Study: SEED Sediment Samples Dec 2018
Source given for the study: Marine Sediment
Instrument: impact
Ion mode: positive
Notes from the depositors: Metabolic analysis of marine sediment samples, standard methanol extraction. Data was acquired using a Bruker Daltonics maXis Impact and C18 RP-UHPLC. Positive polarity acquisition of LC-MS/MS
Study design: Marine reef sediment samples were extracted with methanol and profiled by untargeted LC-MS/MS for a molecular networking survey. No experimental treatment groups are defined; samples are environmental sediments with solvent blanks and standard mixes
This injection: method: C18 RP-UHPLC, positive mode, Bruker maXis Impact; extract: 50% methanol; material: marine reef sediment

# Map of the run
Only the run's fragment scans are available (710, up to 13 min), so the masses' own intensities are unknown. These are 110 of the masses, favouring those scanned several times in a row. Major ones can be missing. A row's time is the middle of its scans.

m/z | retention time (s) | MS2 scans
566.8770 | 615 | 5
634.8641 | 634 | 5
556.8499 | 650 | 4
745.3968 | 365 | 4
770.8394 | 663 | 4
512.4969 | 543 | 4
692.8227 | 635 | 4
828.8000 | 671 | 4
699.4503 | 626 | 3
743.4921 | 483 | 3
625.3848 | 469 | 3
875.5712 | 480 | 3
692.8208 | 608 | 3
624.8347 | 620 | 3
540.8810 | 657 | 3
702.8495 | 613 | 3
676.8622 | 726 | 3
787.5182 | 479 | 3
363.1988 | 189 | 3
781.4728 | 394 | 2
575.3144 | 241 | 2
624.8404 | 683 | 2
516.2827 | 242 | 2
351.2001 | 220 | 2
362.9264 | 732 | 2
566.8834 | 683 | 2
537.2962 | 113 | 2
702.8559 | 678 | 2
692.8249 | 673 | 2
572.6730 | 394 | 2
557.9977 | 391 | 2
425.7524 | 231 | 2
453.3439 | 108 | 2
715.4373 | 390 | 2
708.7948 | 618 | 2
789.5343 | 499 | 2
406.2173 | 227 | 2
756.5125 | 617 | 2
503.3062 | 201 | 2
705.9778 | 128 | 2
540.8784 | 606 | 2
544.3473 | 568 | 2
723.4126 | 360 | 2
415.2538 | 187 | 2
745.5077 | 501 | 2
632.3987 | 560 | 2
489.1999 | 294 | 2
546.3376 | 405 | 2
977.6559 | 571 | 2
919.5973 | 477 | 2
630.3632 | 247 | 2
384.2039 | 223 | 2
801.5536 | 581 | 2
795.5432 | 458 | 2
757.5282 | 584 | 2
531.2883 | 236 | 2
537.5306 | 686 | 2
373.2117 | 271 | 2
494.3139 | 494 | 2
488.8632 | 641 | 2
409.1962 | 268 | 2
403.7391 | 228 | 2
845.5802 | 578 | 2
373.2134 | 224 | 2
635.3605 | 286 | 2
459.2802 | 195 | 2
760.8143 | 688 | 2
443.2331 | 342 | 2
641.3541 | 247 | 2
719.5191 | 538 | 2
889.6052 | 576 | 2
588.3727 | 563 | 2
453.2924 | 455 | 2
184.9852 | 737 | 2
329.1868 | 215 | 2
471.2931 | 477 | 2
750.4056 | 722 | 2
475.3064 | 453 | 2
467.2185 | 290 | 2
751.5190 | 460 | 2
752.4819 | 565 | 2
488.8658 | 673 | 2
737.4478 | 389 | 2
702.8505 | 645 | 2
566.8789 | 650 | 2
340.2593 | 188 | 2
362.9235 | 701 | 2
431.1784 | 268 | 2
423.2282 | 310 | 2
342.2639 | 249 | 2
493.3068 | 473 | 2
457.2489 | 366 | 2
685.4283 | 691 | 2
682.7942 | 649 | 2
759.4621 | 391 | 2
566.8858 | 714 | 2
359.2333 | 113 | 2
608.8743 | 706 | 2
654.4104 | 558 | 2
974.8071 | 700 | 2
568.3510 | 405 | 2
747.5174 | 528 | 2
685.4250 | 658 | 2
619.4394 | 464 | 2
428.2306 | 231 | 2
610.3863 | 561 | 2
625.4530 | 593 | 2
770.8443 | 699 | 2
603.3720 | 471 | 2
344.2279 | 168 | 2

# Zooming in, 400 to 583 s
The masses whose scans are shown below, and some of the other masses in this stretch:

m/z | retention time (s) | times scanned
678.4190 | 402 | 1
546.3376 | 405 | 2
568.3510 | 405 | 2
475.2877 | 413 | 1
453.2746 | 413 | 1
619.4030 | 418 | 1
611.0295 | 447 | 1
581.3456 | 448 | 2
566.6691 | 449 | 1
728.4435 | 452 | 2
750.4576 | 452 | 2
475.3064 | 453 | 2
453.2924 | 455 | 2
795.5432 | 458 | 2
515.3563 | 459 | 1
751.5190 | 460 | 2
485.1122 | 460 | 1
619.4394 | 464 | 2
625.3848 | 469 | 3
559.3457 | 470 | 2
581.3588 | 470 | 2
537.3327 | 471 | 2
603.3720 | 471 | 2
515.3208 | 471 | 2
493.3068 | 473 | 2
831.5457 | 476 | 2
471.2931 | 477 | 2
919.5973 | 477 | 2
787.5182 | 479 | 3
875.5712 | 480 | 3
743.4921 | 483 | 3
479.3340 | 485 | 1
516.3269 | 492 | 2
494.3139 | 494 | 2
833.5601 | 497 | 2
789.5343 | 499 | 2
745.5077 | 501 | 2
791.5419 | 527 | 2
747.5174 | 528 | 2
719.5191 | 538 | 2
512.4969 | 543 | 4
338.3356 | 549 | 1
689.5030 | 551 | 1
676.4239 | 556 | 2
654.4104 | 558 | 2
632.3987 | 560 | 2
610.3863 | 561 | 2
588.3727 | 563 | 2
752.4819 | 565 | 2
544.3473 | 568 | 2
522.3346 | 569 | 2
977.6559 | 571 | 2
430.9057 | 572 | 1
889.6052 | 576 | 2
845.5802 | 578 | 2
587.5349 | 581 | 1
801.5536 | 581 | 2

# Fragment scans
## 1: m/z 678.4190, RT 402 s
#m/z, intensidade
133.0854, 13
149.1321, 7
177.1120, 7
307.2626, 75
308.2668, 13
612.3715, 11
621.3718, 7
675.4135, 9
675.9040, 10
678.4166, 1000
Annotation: By mass alone: 149.1321 C11H17+, 133.0854 C6H13O3+.

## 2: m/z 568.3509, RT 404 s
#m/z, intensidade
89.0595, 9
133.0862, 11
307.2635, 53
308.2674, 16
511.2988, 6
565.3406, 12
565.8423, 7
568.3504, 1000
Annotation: By mass alone: 133.0862 C6H13O3+, 89.0595 C4H9O2+.

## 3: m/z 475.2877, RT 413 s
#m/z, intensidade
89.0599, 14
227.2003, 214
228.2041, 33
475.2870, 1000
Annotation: By mass alone: 89.0599 C4H9O2+. Formula candidates: C28H43O4S+ 0.43.

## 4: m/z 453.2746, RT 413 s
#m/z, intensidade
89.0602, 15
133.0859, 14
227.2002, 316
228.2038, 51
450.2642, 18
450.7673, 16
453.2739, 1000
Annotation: [M+H]+ of C27H36N2O4; best candidate, uncertain: Repaglinide, CCOc1cc(CC(=O)NC(CC(C)C)c2ccccc2N2CCCCC2)ccc1C(=O)O. A better scan would help confirm this. Estimated probability 0.56.
Peak formulas, by exact mass:
  453.2739 = precursor
  227.2002 = C14H27O2+
Candidates for C27H36N2O4 [M+H]+, with the chance of each:
  Repaglinide, CCOc1cc(CC(=O)NC(CC(C)C)c2ccccc2N2CCCCC2)ccc1C(=O)O 56%
  other 44%

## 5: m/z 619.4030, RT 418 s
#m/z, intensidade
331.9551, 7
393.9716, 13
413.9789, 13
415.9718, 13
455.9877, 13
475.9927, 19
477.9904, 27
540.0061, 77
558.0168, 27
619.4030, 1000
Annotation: Best ion formula, uncertain: C30H60NaO11+.

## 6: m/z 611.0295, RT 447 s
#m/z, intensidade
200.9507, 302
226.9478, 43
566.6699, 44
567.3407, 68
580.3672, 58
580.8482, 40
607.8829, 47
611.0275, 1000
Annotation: Reads as inorganic or metal-containing ion. Estimated probability 0.65.

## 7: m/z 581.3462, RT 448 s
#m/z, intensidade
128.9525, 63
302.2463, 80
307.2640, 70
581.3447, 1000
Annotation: Best ion formula, uncertain: C33H50NaO7+. A better scan would help confirm this.

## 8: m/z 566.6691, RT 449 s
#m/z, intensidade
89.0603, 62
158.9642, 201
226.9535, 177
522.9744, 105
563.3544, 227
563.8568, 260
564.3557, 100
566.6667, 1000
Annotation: Reads as inorganic or metal-containing ion. A better scan would help confirm this. Estimated probability 0.78.

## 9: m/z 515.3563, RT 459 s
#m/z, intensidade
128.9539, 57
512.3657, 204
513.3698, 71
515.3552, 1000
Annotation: Best ion formula, uncertain: C26H52NaO8+.

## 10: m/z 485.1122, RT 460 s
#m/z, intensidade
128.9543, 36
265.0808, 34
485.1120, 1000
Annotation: The ion is C23H21F3N2NaO3S+. This ion alone may not settle the call.

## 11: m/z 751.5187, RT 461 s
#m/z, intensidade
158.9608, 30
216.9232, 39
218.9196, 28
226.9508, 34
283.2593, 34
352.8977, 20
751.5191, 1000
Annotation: Best ion formula, uncertain: C37H76NaO13+. This ion alone may not settle the call.

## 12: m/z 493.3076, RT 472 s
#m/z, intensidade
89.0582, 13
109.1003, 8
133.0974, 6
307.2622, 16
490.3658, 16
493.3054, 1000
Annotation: Best ion formula, uncertain: C30H41N2O4+. A better scan would help confirm this. Estimated probability 0.76.
Peak formulas, by exact mass:
  493.3054 = precursor
  307.2622 = C20H35O2+
  133.0974 = C5H13N2O2+
  109.1003 = C8H13+

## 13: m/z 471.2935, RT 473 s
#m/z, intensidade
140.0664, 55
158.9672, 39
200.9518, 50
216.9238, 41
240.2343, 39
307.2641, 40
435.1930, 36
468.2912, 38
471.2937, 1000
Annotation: Best ion formula, uncertain: C25H43O8+. A better scan would help confirm this.

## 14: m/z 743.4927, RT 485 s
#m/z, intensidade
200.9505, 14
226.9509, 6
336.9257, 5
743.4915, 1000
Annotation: Tentatively CCCCCC=CCC=CCCCCCCCC(=O)OCCOCCOCCOCCOCCOCCOCCOCCOCCOCCO or a related isomer (C38H72O12, [M+Na]+). This ion alone may not settle the call. Estimated probability 0.51.

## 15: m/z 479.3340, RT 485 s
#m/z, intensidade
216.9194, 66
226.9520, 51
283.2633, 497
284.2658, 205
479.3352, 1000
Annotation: Best ion formula, uncertain: C26H48NaO6+. Estimated probability 0.52.
Peak formulas, by exact mass:
  479.3352 = precursor
  283.2633 = C18H35O2+

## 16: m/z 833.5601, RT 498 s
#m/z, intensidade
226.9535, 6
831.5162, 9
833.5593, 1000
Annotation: Best ion formula, uncertain: C42H82NaO14+. This ion alone may not settle the call.

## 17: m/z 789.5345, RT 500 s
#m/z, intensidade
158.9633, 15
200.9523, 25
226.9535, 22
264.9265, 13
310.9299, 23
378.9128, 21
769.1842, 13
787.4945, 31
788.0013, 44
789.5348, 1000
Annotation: Best ion formula, uncertain: C40H78NaO13+. This ion alone may not settle the call.

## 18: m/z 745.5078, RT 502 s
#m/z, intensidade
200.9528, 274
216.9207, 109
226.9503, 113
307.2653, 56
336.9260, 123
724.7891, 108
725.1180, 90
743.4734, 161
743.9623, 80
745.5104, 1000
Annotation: Best ion formula, uncertain: C38H74NaO12+. This ion alone may not settle the call.

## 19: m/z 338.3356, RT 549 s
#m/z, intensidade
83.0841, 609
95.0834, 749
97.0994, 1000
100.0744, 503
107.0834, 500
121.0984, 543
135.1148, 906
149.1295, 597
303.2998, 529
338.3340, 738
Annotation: Not annotated.

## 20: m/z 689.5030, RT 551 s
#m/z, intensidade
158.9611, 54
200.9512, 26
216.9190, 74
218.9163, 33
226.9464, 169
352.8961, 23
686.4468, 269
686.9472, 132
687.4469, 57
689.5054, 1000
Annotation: Reads as inorganic or metal-containing ion. Estimated probability 0.80.

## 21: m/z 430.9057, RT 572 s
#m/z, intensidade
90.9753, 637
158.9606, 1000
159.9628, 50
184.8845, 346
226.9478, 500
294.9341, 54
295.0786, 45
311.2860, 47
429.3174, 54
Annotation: Reads as inorganic or metal-containing ion. Estimated probability 0.80.

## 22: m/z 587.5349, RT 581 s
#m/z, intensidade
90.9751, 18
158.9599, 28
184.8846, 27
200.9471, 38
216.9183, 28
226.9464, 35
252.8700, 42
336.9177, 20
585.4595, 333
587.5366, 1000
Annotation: Reads as inorganic or metal-containing ion. Estimated probability 0.80.

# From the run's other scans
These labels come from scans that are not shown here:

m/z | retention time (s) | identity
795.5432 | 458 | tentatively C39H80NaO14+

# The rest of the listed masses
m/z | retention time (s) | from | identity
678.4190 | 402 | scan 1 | unassigned
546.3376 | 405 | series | likely a PEG-type polymer or detergent, in a series with steps of C2H4O
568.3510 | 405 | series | likely a PEG-type polymer or detergent, in a series with steps of C2H4O
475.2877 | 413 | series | likely a PEG-type polymer or detergent, in a series with steps of C2H4O
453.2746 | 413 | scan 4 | tentatively Repaglinide, C27H36N2O4 [M+H]+
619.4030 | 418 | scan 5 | tentatively C30H60NaO11+, in a PEG-type series, so probably a contaminant
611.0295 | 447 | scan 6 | probably an inorganic or metal-containing ion
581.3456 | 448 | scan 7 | tentatively C33H50NaO7+
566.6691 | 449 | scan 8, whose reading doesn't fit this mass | unassigned
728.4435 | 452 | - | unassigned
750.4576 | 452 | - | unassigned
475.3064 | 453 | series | likely a PEG-type polymer or detergent, in a series with steps of C2H4O
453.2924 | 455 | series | likely a PEG-type polymer or detergent, in a series with steps of C2H4O
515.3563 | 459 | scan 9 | tentatively C26H52NaO8+
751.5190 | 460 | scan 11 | tentatively C37H76NaO13+
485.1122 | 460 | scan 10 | probably C23H21F3N2NaO3S+
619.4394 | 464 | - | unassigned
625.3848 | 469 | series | likely a PEG-type polymer or detergent, in a series with steps of C2H4O
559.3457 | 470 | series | likely a PEG-type polymer or detergent, in a series with steps of C2H4O
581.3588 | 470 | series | likely a PEG-type polymer or detergent, in a series with steps of C2H4O
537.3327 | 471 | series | likely a PEG-type polymer or detergent, in a series with steps of C2H4O
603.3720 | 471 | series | likely a PEG-type polymer or detergent, in a series with steps of C2H4O
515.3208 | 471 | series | likely a PEG-type polymer or detergent, in a series with steps of C2H4O
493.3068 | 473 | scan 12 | tentatively C30H41N2O4+
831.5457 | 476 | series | likely a PEG-type polymer or detergent, in a series with steps of C2H4O
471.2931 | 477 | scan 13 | tentatively C25H43O8+, in a PEG-type series, so probably a contaminant
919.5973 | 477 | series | likely a PEG-type polymer or detergent, in a series with steps of C2H4O
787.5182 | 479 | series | likely a PEG-type polymer or detergent, in a series with steps of C2H4O
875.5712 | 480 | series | likely a PEG-type polymer or detergent, in a series with steps of C2H4O
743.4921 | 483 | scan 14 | tentatively CCCCCC=CCC=CCCCCCCCC(=O)OCCOCCOCCOCCOCCOCCOCCOCCOCCOCCO or an isomer, C38H72O12 [M+Na]+, usually a lab contaminant
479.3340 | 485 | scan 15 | tentatively C26H48NaO6+
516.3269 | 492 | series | likely a PEG-type polymer or detergent, in a series with steps of C2H4O
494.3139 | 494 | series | likely a PEG-type polymer or detergent, in a series with steps of C2H4O
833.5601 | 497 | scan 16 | tentatively C42H82NaO14+
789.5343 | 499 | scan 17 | tentatively C40H78NaO13+
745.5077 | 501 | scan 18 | tentatively C38H74NaO12+
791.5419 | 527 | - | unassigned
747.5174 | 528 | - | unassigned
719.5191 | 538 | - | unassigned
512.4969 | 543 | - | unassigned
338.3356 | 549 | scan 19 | unassigned
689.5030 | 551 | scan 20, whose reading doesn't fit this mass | unassigned
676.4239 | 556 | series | likely a PEG-type polymer or detergent, in a series with steps of C2H4O
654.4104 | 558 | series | likely a PEG-type polymer or detergent, in a series with steps of C2H4O
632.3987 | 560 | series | likely a PEG-type polymer or detergent, in a series with steps of C2H4O
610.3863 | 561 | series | likely a PEG-type polymer or detergent, in a series with steps of C2H4O
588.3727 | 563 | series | likely a PEG-type polymer or detergent, in a series with steps of C2H4O
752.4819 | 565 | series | likely a PEG-type polymer or detergent, in a series with steps of C2H4O
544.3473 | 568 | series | likely a PEG-type polymer or detergent, in a series with steps of C2H4O
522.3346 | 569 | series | likely a PEG-type polymer or detergent, in a series with steps of C2H4O
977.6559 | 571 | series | likely a PEG-type polymer or detergent, in a series with steps of C2H4O
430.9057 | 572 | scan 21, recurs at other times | probably an inorganic or metal-containing ion (perhaps background, or a peak's tail)
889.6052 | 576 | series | likely a PEG-type polymer or detergent, in a series with steps of C2H4O
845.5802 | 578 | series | likely a PEG-type polymer or detergent, in a series with steps of C2H4O
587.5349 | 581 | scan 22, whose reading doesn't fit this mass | unassigned
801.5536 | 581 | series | likely a PEG-type polymer or detergent, in a series with steps of C2H4O